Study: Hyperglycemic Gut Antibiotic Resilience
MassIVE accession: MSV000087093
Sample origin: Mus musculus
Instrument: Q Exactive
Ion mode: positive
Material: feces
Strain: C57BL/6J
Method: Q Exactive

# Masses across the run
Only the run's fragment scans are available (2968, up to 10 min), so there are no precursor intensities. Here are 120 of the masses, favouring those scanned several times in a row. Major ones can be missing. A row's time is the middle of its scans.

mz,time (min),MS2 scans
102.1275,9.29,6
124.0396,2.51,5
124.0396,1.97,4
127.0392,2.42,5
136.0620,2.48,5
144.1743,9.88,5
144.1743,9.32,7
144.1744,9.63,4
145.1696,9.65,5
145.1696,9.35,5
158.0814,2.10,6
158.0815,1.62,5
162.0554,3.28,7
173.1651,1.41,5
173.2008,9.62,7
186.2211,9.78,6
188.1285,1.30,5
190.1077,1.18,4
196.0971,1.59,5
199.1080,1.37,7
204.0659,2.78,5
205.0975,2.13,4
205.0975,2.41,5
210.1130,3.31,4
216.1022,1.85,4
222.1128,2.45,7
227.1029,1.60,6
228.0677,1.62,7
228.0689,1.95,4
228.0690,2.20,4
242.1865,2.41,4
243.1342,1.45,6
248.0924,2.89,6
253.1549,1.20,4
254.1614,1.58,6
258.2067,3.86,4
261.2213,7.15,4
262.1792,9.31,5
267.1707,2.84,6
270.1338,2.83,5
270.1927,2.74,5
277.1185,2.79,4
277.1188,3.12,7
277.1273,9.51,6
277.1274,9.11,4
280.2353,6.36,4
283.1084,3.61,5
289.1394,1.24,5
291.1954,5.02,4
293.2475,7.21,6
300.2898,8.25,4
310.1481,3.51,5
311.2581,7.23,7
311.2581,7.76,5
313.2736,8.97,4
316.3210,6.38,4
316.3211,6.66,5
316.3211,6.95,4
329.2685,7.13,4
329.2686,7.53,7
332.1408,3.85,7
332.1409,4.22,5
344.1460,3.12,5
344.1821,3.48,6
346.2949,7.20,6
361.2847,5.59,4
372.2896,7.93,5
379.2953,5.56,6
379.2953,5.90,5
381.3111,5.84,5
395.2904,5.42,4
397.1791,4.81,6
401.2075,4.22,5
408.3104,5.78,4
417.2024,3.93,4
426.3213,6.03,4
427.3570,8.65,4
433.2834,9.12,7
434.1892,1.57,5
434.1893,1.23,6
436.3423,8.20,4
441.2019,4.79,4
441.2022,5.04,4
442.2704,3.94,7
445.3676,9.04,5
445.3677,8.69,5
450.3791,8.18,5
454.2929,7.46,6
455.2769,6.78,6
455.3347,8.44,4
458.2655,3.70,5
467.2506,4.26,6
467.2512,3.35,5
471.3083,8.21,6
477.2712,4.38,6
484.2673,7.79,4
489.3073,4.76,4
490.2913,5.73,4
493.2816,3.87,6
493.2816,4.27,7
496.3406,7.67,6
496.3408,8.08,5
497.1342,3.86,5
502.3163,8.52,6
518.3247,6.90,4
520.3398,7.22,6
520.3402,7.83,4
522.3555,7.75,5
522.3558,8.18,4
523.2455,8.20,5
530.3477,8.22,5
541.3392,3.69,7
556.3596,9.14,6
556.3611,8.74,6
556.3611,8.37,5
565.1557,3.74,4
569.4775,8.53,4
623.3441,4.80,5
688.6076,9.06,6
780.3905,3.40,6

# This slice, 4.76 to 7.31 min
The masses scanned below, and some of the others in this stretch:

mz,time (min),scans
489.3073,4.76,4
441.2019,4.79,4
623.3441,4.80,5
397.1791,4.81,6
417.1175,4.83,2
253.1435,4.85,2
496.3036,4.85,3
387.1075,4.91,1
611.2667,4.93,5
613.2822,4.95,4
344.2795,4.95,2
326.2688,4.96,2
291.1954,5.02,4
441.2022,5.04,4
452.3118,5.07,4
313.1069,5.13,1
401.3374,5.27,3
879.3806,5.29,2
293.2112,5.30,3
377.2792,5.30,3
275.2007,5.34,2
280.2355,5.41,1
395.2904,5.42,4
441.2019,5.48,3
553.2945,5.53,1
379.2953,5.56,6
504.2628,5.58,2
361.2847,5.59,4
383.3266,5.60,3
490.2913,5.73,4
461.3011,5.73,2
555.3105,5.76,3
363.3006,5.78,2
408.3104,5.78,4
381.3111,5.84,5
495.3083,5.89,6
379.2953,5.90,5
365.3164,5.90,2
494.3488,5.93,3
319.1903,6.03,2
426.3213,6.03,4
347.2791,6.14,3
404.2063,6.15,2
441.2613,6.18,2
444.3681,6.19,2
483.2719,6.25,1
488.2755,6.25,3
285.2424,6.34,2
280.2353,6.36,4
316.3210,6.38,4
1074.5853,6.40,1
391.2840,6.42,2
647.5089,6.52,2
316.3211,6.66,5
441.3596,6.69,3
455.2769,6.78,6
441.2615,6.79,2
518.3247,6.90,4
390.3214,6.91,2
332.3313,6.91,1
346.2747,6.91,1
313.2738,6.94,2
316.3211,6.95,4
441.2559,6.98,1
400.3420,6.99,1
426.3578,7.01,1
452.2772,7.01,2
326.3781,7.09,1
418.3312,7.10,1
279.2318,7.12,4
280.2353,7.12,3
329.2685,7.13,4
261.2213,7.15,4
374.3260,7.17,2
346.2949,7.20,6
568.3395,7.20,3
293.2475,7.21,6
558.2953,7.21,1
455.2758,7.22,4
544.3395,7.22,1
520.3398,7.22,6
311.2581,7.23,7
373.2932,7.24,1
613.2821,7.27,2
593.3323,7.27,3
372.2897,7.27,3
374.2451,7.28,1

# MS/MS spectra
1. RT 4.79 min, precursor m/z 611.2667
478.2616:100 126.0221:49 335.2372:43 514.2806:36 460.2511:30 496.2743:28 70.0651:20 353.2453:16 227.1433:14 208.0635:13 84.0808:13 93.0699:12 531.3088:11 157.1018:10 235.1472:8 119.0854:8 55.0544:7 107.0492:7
Likely formula C26H43NO10S2 ([M+NH4]+, ion C26H47N2O10S2+).
Peak assignments: m/z 55.0544 C4H7+; m/z 70.0651 C4H8N+; m/z 84.0808 C5H10N+; m/z 93.0699 C7H9+; m/z 107.0492 C7H7O+; m/z 119.0854 C9H11+; m/z 126.0221 C2H8NO3S+; m/z 157.1018 C12H13+; m/z 208.0635 C7H14NO4S+; m/z 227.1433 C16H19O+; m/z 353.2453 C16H37N2O4S+; m/z 496.2743 C23H46NO6S2+; m/z 531.3088 C26H47N2O7S+
Candidates for C26H43NO10S2 [M+NH4]+, with the chance of each: CC(CCC(=O)NCCS(=O)(=O)O)C1CCC2C3C(=O)CC4CC(OS(=O)(=O)O)CCC4(C)C3CC(O)C12C (in silico), p=0.06; CC(CCC(=O)NCCS(=O)(=O)O)C1CCC2C3C(OS(=O)(=O)O)CC4CC(=O)CCC4(C)C3CC(O)C12C (in silico), p=0.04; none of these, p=0.90

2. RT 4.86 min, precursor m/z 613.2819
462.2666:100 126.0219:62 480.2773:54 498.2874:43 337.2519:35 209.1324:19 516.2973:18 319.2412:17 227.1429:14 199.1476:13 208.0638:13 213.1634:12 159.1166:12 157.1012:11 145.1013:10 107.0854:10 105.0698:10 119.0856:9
Ion formula C26H49N2O10S2+; adduct and structure open. Class: Steroids and steroid derivatives.
Peak assignments: m/z 105.0698 C8H9+; m/z 107.0854 C8H11+; m/z 119.0856 C9H11+; m/z 126.0219 C2H8NO3S+; m/z 145.1013 C11H13+; m/z 157.1012 C12H13+; m/z 159.1166 C12H15+; m/z 199.1476 C15H19+; m/z 208.0638 C7H14NO4S+; m/z 213.1634 C16H21+; m/z 227.1429 C16H19O+; m/z 516.2973 C26H46NO7S+

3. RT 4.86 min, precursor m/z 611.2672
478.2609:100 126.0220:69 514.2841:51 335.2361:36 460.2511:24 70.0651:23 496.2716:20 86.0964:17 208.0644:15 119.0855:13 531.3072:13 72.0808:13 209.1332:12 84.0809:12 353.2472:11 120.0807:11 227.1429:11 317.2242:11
Likely formula C26H43NO10S2 ([M+NH4]+, ion C26H47N2O10S2+).
Peak assignments: m/z 70.0651 C4H8N+; m/z 72.0808 C4H10N+; m/z 84.0809 C5H10N+; m/z 86.0964 C5H12N+; m/z 119.0855 C9H11+; m/z 120.0807 C8H10N+; m/z 126.0220 C2H8NO3S+; m/z 208.0644 C7H14NO4S+; m/z 209.1332 C16H17+; m/z 227.1429 C16H19O+; m/z 317.2242 C16H33N2O2S+; m/z 514.2841 C26H44NO7S+
Candidates for C26H43NO10S2 [M+NH4]+, with the chance of each: CC(CCC(=O)NCCS(=O)(=O)O)C1CCC2C3C(=O)CC4CC(OS(=O)(=O)O)CCC4(C)C3CC(O)C12C (in silico), p=0.06; CC(CCC(=O)NCCS(=O)(=O)O)C1CCC2C3C(OS(=O)(=O)O)CC4CC(=O)CCC4(C)C3CC(O)C12C (in silico), p=0.04; none of these, p=0.90

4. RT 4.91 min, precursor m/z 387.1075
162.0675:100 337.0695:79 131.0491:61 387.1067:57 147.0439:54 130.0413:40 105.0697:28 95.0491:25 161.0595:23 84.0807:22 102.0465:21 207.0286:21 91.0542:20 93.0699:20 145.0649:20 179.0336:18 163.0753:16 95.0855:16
By mass alone: 105.0697 C8H9+, 95.0855 C7H11+, 95.0491 C6H7O+, 93.0699 C7H9+, 91.0542 C7H7+, 84.0807 C5H10N+. Often a marker: 91.0542 (benzyl or tropylium), 84.0807 (lysine or pipecolate immonium); isomers are possible. No formula scored well. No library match.

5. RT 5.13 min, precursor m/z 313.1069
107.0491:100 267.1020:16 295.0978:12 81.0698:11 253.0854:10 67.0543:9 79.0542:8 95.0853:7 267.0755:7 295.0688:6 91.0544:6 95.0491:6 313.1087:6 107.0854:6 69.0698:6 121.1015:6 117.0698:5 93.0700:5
[M+H]+ of C18H16O5; a weak lead is Puerol B, COc1ccc(C2=CC(=O)OC2Cc2ccc(O)cc2)c(O)c1 or something close to it.
Peak assignments: m/z 67.0543 C5H7+; m/z 69.0698 C5H9+; m/z 79.0542 C6H7+; m/z 81.0698 C6H9+; m/z 91.0544 C7H7+; m/z 93.0700 C7H9+; m/z 95.0491 C6H7O+; m/z 95.0853 C7H11+; m/z 107.0491 C7H7O+; m/z 107.0854 C8H11+; m/z 117.0698 C9H9+; m/z 253.0854 C16H13O3+; m/z 267.1020 C17H15O3+; m/z 313.1087 precursor
Candidates for C18H16O5 [M+H]+, with the chance of each: Puerol B, COc1ccc(C2=CC(=O)OC2Cc2ccc(O)cc2)c(O)c1, p=0.18; COc1cc(O)ccc1C1=CC(=O)OC1Cc1ccc(O)cc1, p=0.07; COC1=C(c2ccc(O)cc2)C(Cc2ccc(O)cc2)OC1=O, p=0.04; none of these, p=0.71

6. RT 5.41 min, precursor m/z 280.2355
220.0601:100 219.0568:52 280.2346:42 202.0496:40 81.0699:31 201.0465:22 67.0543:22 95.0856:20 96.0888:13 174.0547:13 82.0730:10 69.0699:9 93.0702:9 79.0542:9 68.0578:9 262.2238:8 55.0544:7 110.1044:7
Ion formula probably C18H31O2+. The selected precursor is its M+1 isotope peak.

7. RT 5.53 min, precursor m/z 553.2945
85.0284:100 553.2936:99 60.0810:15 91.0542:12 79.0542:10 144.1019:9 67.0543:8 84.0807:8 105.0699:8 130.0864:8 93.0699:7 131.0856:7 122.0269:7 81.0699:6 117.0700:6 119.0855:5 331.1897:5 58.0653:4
By mass alone: 144.1019 C7H14NO2+, 131.0856 C10H11+, 130.0864 C6H12NO2+, 119.0855 C9H11+, 117.0700 C9H9+, 105.0699 C8H9+, 93.0699 C7H9+, 91.0542 C7H7+, 85.0284 C4H5O2+, 84.0807 C5H10N+, 81.0699 C6H9+, 79.0542 C6H7+, 67.0543 C5H7+, 60.0810 C3H10N+. Often a marker: 85.0284 (the acylcarnitine marker); isomers are possible. Tentative formulas, best first: C28H45N2O7S+, score 0.43. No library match.

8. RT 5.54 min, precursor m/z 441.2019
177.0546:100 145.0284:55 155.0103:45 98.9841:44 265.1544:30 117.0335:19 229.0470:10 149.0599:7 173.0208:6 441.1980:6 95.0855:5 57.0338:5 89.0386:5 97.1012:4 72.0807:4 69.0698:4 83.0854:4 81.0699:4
Likely Diferuloyl putrescine, COc1cc(C=CC(=O)NCCCCNC(=O)C=Cc2ccc(O)c(OC)c2)ccc1O (C24H28N2O6, [M+H]+). Class: Cinnamic acids and derivatives.
Peak assignments: m/z 57.0338 C3H5O+; m/z 69.0698 C5H9+; m/z 72.0807 C4H10N+; m/z 83.0854 C6H11+; m/z 89.0386 C7H5+; m/z 95.0855 C7H11+; m/z 97.1012 C7H13+; m/z 117.0335 C8H5O+; m/z 145.0284 C9H5O2+; m/z 149.0599 C9H9O2+ from *C=Cc1ccc(O)c(OC)c1; m/z 177.0546 C10H9O3+ feruloyl acylium; m/z 265.1544 C14H21N2O3+ from *NCCCCNC(=O)C=Cc1ccc(O)c(OC)c1; m/z 441.1980 precursor
Candidates for C24H28N2O6 [M+H]+, with the chance of each: Diferuloyl putrescine, COc1cc(C=CC(=O)NCCCCNC(=O)C=Cc2ccc(O)c(OC)c2)ccc1O, p=0.81; none of these, p=0.19

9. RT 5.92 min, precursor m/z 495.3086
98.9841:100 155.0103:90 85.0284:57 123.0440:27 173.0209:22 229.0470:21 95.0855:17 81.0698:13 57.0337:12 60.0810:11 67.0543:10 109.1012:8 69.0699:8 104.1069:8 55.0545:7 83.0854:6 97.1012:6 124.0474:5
A weak lead: LPG O-18:2, C24H47O8P, [M+H]+.
Peak assignments: m/z 55.0545 C4H7+; m/z 57.0337 C3H5O+; m/z 67.0543 C5H7+; m/z 69.0699 C5H9+; m/z 81.0698 C6H9+; m/z 83.0854 C6H11+; m/z 85.0284 C4H5O2+; m/z 95.0855 C7H11+; m/z 97.1012 C7H13+; m/z 98.9841 H4O4P+; m/z 109.1012 C8H13+; m/z 123.0440 C7H7O2+; m/z 155.0103 C3H8O5P+; m/z 173.0209 C3H10O6P+; m/z 229.0470 C6H14O7P+

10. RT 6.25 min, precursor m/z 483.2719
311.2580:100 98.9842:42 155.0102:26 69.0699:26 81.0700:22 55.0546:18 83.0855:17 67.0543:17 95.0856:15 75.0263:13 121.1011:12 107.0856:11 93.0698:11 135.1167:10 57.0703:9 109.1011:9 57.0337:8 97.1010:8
Likely formula C22H43O9P ([M+H]+, ion C22H44O9P+). Class: Glycerophospholipids.
Peak assignments: m/z 55.0546 C4H7+; m/z 57.0337 C3H5O+; m/z 57.0703 C4H9+; m/z 67.0543 C5H7+; m/z 69.0699 C5H9+; m/z 81.0700 C6H9+; m/z 83.0855 C6H11+; m/z 93.0698 C7H9+; m/z 95.0856 C7H11+; m/z 97.1010 C7H13+; m/z 98.9842 H4O4P+; m/z 107.0856 C8H11+; m/z 109.1011 C8H13+; m/z 121.1011 C9H13+; m/z 135.1167 C10H15+; m/z 155.0102 C3H8O5P+; m/z 311.2580 C19H35O3+

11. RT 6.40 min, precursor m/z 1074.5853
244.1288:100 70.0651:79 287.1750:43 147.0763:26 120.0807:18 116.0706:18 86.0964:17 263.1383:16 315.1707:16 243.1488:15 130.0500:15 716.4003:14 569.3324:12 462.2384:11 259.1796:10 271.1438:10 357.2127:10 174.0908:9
Ion formula probably C54H92NO16S2+. This ion alone may not settle the call.
Peak assignments: m/z 70.0651 C4H8N+; m/z 86.0964 C5H12N+; m/z 116.0706 C5H10NO2+; m/z 120.0807 C8H10N+; m/z 130.0500 C5H8NO3+; m/z 174.0908 C11H12NO+; m/z 244.1288 C16H20S+•; m/z 357.2127 C15H33O9+; m/z 462.2384 C18H40NO10S+

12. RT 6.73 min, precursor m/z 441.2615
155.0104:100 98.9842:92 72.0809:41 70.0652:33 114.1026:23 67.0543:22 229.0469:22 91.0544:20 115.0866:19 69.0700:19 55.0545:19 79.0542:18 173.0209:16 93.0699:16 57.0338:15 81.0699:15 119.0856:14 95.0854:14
By mass alone: 119.0856 C9H11+, 115.0866 C5H11N2O+, 114.1026 C5H12N3+, 95.0854 C7H11+, 93.0699 C7H9+, 91.0544 C7H7+, 81.0699 C6H9+, 79.0542 C6H7+, 72.0809 C4H10N+, 70.0652 C4H8N+, 69.0700 C5H9+, 67.0543 C5H7+, 57.0338 C3H5O+, 55.0545 C4H7+. Often a marker: 91.0544 (benzyl or tropylium), 70.0652 (proline immonium); isomers are possible. No formula scored well. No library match.

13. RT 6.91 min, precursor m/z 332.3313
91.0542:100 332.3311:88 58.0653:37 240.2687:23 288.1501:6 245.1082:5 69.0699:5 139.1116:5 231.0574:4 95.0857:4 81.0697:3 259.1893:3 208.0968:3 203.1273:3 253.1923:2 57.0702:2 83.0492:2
Benzyl-dimethyl-tetradecylammonium, CCCCCCCCCCCCCC[N+](C)(C)Cc1ccccc1 or a close isomer (C23H42N, [M]+). Class: Benzene and substituted derivatives.
Peak assignments: m/z 58.0653 C3H8N+; m/z 69.0699 C5H9+; m/z 91.0542 C7H7+; m/z 240.2687 C16H34N+; m/z 332.3311 precursor

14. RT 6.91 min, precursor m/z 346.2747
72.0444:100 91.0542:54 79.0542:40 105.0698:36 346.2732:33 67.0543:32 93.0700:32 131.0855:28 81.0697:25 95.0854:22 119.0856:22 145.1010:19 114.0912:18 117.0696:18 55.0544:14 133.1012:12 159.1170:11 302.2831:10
Ion formula C22H36NO2+; adduct and structure open.
Peak assignments: m/z 55.0544 C4H7+; m/z 67.0543 C5H7+; m/z 72.0444 C3H6NO+; m/z 79.0542 C6H7+; m/z 81.0697 C6H9+; m/z 91.0542 C7H7+; m/z 93.0700 C7H9+; m/z 95.0854 C7H11+; m/z 105.0698 C8H9+; m/z 114.0912 C6H12NO+; m/z 117.0696 C9H9+; m/z 119.0856 C9H11+; m/z 131.0855 C10H11+; m/z 133.1012 C10H13+; m/z 145.1010 C11H13+; m/z 159.1170 C12H15+; m/z 302.2831 C21H36N+; m/z 346.2732 precursor

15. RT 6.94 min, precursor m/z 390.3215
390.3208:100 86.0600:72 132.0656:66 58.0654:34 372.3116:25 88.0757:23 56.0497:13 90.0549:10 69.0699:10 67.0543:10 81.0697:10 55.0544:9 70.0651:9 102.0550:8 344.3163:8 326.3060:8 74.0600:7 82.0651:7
Likely formula C21H43NO5 ([M+H]+, ion C21H44NO5+).
Peak assignments: m/z 55.0544 C4H7+; m/z 56.0497 C3H6N+; m/z 58.0654 C3H8N+; m/z 67.0543 C5H7+; m/z 69.0699 C5H9+; m/z 70.0651 C4H8N+; m/z 74.0600 C3H8NO+; m/z 81.0697 C6H9+; m/z 82.0651 C5H8N+; m/z 86.0600 C4H8NO+; m/z 88.0757 C4H10NO+; m/z 90.0549 C3H8NO2+; m/z 102.0550 C4H8NO2+; m/z 132.0656 C5H10NO3+; m/z 326.3060 C20H40NO2+; m/z 344.3163 C20H42NO3+; m/z 372.3116 C21H42NO4+; m/z 390.3208 precursor

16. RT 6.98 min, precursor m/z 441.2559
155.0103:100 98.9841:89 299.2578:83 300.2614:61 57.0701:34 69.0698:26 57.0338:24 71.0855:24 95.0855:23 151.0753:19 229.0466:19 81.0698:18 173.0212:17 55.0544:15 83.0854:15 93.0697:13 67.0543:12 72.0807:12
By mass alone: 95.0855 C7H11+, 93.0697 C7H9+, 83.0854 C6H11+, 81.0698 C6H9+, 72.0807 C4H10N+, 71.0855 C5H11+, 69.0698 C5H9+, 67.0543 C5H7+, 57.0701 C4H9+, 57.0338 C3H5O+, 55.0544 C4H7+. No formula scored well. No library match.

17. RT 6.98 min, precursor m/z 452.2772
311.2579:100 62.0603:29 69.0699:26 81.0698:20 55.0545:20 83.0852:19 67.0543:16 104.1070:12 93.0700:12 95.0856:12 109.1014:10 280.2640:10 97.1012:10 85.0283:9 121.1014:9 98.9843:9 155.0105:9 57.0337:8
lysophosphatidylethanolamine; LPE 16:1; C21H42NO7P; [M+H]+.
Peak assignments: m/z 55.0545 C4H7+; m/z 57.0337 C3H5O+; m/z 62.0603 C2H8NO+; m/z 67.0543 C5H7+; m/z 69.0699 C5H9+; m/z 81.0698 C6H9+; m/z 83.0852 C6H11+; m/z 85.0283 C4H5O2+; m/z 93.0700 C7H9+; m/z 95.0856 C7H11+; m/z 97.1012 C7H13+; m/z 98.9843 H4O4P+; m/z 109.1014 C8H13+; m/z 121.1014 C9H13+; m/z 155.0105 C3H8O5P+; m/z 280.2640 C18H34NO+; m/z 311.2579 C19H35O3+

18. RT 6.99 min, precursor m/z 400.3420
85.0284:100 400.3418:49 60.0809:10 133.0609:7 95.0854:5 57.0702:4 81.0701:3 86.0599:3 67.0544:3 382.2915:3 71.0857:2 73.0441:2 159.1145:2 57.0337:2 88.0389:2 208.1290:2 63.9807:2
Ion formula C23H46NO4+; adduct and structure open. Class: Fatty Acyls.
Peak assignments: m/z 60.0809 C3H10N+; m/z 85.0284 C4H5O2+; m/z 95.0854 C7H11+; m/z 400.3418 precursor

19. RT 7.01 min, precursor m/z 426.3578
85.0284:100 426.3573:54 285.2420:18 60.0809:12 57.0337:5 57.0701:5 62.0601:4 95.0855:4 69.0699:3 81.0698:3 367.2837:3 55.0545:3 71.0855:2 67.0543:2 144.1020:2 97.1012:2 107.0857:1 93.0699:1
Ion formula C25H48NO4+; adduct and structure open. Class: Fatty Acyls.
Peak assignments: m/z 57.0337 C3H5O+; m/z 57.0701 C4H9+; m/z 60.0809 C3H10N+; m/z 85.0284 C4H5O2+; m/z 285.2420 C17H33O3+; m/z 426.3573 precursor

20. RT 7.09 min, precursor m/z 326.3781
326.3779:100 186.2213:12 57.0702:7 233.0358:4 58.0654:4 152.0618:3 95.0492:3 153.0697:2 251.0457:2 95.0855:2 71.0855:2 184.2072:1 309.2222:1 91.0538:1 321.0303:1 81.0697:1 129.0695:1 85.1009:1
Didecyl-dimethylammonium, CCCCCCCCCC[N+](C)(C)CCCCCCCCCC or a close isomer (C22H48N, [M]+). Class: Organonitrogen compounds.
Peak assignments: m/z 57.0702 C4H9+; m/z 58.0654 C3H8N+; m/z 71.0855 C5H11+; m/z 85.1009 C6H13+; m/z 186.2213 C12H28N+; m/z 326.3779 precursor

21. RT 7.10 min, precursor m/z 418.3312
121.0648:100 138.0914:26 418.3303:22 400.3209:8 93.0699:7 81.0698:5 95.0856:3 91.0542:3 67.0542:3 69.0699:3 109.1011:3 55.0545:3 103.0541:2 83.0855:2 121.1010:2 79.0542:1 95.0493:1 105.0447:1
Likely formula C26H43NO3 ([M+H]+, ion C26H44NO3+). Class: Phenols.
Peak assignments: m/z 81.0698 C6H9+; m/z 93.0699 C7H9+; m/z 121.0648 C8H9O+; m/z 138.0914 C8H12NO+; m/z 400.3209 C26H42NO2+; m/z 418.3303 precursor

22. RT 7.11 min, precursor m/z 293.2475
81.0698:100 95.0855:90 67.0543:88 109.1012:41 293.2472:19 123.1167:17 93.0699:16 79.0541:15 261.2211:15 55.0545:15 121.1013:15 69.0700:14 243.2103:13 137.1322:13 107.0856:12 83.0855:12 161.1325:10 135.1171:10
A weak lead: FA 18:3 methyl ester, C19H32O2, [M+H]+.
Peak assignments: m/z 55.0545 C4H7+; m/z 67.0543 C5H7+; m/z 69.0700 C5H9+; m/z 79.0541 C6H7+; m/z 81.0698 C6H9+; m/z 83.0855 C6H11+; m/z 93.0699 C7H9+; m/z 95.0855 C7H11+; m/z 107.0856 C8H11+; m/z 109.1012 C8H13+; m/z 121.1013 C9H13+; m/z 123.1167 C9H15+; m/z 135.1171 C10H15+; m/z 137.1322 C10H17+; m/z 161.1325 C12H17+; m/z 243.2103 C18H27+; m/z 261.2211 C18H29O+; m/z 293.2472 precursor

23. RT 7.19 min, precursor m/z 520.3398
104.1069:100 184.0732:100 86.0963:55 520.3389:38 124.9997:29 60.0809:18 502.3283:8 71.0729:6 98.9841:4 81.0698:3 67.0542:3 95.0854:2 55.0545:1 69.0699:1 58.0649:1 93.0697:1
lysophosphatidylcholine; LPC 18:2; C26H50NO7P; [M+H]+.
Peak assignments: m/z 60.0809 C3H10N+; m/z 86.0963 C5H12N+; m/z 104.1069 C5H14NO+; m/z 124.9997 C2H6O4P+; m/z 184.0732 C5H15NO4P+; m/z 502.3283 C26H49NO6P+; m/z 520.3389 precursor

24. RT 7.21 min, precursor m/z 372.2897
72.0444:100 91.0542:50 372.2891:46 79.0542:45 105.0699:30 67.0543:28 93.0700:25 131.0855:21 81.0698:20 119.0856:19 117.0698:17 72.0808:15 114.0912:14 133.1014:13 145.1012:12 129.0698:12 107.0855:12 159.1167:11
Ion formula C24H38NO2+; adduct and structure open.
Peak assignments: m/z 67.0543 C5H7+; m/z 72.0444 C3H6NO+; m/z 72.0808 C4H10N+; m/z 79.0542 C6H7+; m/z 81.0698 C6H9+; m/z 91.0542 C7H7+; m/z 93.0700 C7H9+; m/z 105.0699 C8H9+; m/z 107.0855 C8H11+; m/z 114.0912 C6H12NO+; m/z 117.0698 C9H9+; m/z 119.0856 C9H11+; m/z 129.0698 C10H9+; m/z 131.0855 C10H11+; m/z 133.1014 C10H13+; m/z 145.1012 C11H13+; m/z 159.1167 C12H15+; m/z 372.2891 precursor

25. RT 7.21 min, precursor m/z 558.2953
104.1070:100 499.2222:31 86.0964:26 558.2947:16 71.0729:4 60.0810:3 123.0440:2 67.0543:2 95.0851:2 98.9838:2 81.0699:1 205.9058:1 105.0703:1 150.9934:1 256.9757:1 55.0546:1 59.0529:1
Elutes with scan 23, and the two masses fit one molecule, C26H50NO7P, as [M+H]+ there and [M+K]+ here. A weak lead: LPC 18:2, C26H50NO7P, [M+K]+.
Peak assignments: m/z 86.0964 C5H12N+; m/z 104.1070 C5H14NO+; m/z 499.2222 C23H41KO7P+; m/z 558.2947 precursor

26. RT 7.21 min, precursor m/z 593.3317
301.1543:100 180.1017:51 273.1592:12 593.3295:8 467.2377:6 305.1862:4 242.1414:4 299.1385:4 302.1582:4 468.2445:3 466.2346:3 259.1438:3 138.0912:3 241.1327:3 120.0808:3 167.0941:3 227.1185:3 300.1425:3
Likely formula C33H44N4O6 ([M+H]+, ion C33H45N4O6+). Class: Tetrapyrroles and derivatives.
Peak assignments: m/z 180.1017 C10H14NO2+; m/z 273.1592 C16H21N2O2+; m/z 299.1385 C17H19N2O3+; m/z 301.1543 C17H21N2O3+; m/z 305.1862 C17H25N2O3+; m/z 593.3295 precursor

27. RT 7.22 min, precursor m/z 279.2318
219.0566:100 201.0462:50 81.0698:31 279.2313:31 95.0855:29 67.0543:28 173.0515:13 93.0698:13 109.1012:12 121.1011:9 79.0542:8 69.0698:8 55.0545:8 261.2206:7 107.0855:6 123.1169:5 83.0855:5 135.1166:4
Ion formula C18H31O2+; adduct and structure open.

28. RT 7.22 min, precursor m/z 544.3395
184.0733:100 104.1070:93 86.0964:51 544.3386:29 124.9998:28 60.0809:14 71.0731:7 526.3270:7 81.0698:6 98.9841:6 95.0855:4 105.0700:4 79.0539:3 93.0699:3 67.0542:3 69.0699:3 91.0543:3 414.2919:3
LPC 20:4, C28H50NO7P, [M+H]+; lysophosphatidylcholine by its class-specific fragments.
Peak assignments: m/z 60.0809 C3H10N+; m/z 81.0698 C6H9+; m/z 86.0964 C5H12N+; m/z 95.0855 C7H11+; m/z 98.9841 H4O4P+; m/z 104.1070 C5H14NO+; m/z 124.9998 C2H6O4P+; m/z 184.0733 C5H15NO4P+; m/z 526.3270 C28H49NO6P+; m/z 544.3386 precursor

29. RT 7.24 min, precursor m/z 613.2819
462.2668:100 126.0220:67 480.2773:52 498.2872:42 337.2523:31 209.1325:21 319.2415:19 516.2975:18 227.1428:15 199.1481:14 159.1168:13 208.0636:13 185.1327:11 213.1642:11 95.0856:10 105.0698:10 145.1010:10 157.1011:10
Ion formula C26H49N2O10S2+; adduct and structure open. Class: Steroids and steroid derivatives.
Peak assignments: m/z 95.0856 C7H11+; m/z 105.0698 C8H9+; m/z 126.0220 C2H8NO3S+; m/z 145.1010 C11H13+; m/z 157.1011 C12H13+; m/z 159.1168 C12H15+; m/z 185.1327 C14H17+; m/z 199.1481 C15H19+; m/z 208.0636 C7H14NO4S+; m/z 213.1642 C16H21+; m/z 227.1428 C16H19O+; m/z 516.2975 C26H46NO7S+

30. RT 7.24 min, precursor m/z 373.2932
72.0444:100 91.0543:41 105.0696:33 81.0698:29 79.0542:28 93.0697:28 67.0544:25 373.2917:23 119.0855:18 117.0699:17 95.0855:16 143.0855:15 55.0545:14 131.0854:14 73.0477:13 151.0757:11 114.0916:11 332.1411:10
Ion formula probably C24H38NO2+. The selected precursor is its M+1 isotope peak.

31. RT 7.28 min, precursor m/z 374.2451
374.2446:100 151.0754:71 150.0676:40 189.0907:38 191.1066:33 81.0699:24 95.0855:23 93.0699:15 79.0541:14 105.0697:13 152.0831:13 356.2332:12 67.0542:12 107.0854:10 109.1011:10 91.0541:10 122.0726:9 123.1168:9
Losses from the precursor: H2O to 356.2332. Tentative formulas, best first: C19H37NO4P+, score 0.52; C21H32N3O3+, score 0.14. If right, neutral C19H36NO4P, [M+H]+. Under C19H37NO4P+: fragment formulas: 356.2332 C19H35NO3P+, 123.1168 C9H15+, 109.1011 C8H13+, 107.0854 C8H11+, 105.0697 C8H9+, 95.0855 C7H11+, 93.0699 C7H9+, 91.0541 C7H7+, 81.0699 C6H9+, 79.0541 C6H7+, 67.0542 C5H7+. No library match.

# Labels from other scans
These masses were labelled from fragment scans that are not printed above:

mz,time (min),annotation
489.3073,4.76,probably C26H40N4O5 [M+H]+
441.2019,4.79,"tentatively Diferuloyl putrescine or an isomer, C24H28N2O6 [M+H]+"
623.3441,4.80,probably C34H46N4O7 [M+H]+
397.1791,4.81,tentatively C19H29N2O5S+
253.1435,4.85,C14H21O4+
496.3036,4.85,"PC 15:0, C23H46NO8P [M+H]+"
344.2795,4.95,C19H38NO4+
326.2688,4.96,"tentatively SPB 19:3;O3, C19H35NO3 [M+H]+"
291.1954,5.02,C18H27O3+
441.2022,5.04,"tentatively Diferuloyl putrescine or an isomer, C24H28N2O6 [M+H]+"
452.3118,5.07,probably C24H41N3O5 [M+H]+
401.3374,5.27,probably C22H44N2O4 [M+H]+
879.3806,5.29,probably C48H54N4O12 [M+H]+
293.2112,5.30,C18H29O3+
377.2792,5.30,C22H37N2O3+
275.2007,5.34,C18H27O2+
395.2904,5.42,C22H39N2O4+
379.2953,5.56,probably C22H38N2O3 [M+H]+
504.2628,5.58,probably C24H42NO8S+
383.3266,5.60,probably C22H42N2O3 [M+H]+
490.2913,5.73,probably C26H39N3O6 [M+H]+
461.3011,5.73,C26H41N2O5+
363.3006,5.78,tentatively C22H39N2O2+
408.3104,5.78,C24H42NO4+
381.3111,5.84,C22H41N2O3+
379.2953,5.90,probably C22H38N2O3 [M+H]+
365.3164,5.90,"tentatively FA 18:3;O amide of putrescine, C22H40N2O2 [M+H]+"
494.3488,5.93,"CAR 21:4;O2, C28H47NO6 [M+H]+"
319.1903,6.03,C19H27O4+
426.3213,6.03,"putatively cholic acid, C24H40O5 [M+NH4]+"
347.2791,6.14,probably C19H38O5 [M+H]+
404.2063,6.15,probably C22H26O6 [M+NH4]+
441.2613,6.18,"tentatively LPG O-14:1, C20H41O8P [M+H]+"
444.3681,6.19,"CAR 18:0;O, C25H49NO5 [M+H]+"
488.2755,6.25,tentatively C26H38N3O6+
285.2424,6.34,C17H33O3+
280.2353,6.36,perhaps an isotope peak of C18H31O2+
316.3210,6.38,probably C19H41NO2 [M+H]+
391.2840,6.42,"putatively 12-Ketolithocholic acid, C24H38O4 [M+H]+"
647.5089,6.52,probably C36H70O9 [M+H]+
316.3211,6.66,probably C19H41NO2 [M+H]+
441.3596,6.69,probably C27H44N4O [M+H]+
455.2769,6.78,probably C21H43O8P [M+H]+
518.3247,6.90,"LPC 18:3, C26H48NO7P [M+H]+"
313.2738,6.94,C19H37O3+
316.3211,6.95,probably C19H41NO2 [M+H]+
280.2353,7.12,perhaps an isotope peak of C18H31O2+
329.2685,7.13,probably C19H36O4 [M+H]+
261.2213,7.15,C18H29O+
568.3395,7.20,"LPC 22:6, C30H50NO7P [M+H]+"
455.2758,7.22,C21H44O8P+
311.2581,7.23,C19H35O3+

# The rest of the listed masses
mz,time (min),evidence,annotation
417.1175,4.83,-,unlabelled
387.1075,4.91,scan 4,unlabelled
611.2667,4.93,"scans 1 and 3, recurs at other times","probably C26H43NO10S2 [M+NH4]+ (perhaps background, or a peak's tail)"
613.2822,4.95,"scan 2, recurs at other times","C26H49N2O10S2+ (perhaps background, or a peak's tail)"
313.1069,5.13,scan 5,"tentatively Puerol B or an isomer, C18H16O5 [M+H]+"
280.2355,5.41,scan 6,perhaps an isotope peak of C18H31O2+
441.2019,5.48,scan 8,"likely Diferuloyl putrescine, C24H28N2O6 [M+H]+"
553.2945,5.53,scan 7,unlabelled
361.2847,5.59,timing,probably [M+H-H2O]+ of the molecule that gives 379.2953 (C22H38N2O3)
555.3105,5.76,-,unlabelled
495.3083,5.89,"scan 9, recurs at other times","tentatively LPG O-18:2, C24H47O8P [M+H]+ (perhaps background, or a peak's tail)"
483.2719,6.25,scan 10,probably C22H43O9P [M+H]+
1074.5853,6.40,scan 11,tentatively C54H92NO16S2+
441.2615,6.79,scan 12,unlabelled
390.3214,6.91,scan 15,probably C21H43NO5 [M+H]+
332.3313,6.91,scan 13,"Benzyl-dimethyl-tetradecylammonium or an isomer, C23H42N [M]+, usually a lab contaminant"
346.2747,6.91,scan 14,C22H36NO2+
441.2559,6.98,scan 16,unlabelled
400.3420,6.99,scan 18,C23H46NO4+
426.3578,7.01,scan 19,C25H48NO4+
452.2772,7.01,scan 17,"LPE 16:1, C21H42NO7P [M+H]+"
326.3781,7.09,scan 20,"Didecyl-dimethylammonium or an isomer, C22H48N [M]+, usually a lab contaminant"
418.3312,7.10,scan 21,probably C26H43NO3 [M+H]+
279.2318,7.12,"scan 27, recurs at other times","probably C18H31O2+ (perhaps background, or a peak's tail)"
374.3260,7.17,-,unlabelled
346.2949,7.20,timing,probably [M+NH4]+ of the molecule that gives 329.2685 (C19H36O4)
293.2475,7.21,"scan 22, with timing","tentatively FA 18:3 methyl ester, C19H32O2 [M+H]+, though it may just be [M+H-2H2O]+ of the molecule that gives 329.2685 (C19H36O4)"
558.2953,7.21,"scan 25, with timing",probably [M+K]+ of the molecule that gives 520.3398 (LPC 18:2)
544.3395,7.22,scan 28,"LPC 20:4, C28H50NO7P [M+H]+"
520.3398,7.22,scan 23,"LPC 18:2, C26H50NO7P [M+H]+"
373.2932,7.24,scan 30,perhaps an isotope peak of C24H38NO2+
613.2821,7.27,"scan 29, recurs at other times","C26H49N2O10S2+ (perhaps background, or a peak's tail)"
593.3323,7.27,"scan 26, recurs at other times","probably C33H44N4O6 [M+H]+ (perhaps background, or a peak's tail)"
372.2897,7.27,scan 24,C24H38NO2+
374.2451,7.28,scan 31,unlabelled

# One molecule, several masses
- At 5.56 min, 2 masses probably come from one molecule, C22H38N2O3: 379.2953 [M+H]+ and 361.2847 [M+H-H2O]+.
- At 7.13 min, 2 masses probably come from one molecule, C19H36O4: 329.2685 [M+H]+ and 346.2949 [M+NH4]+.
- At 7.22 min, 2 masses probably come from one molecule, LPC 18:2 (C26H50NO7P): 520.3398 [M+H]+ and 558.2953 [M+K]+.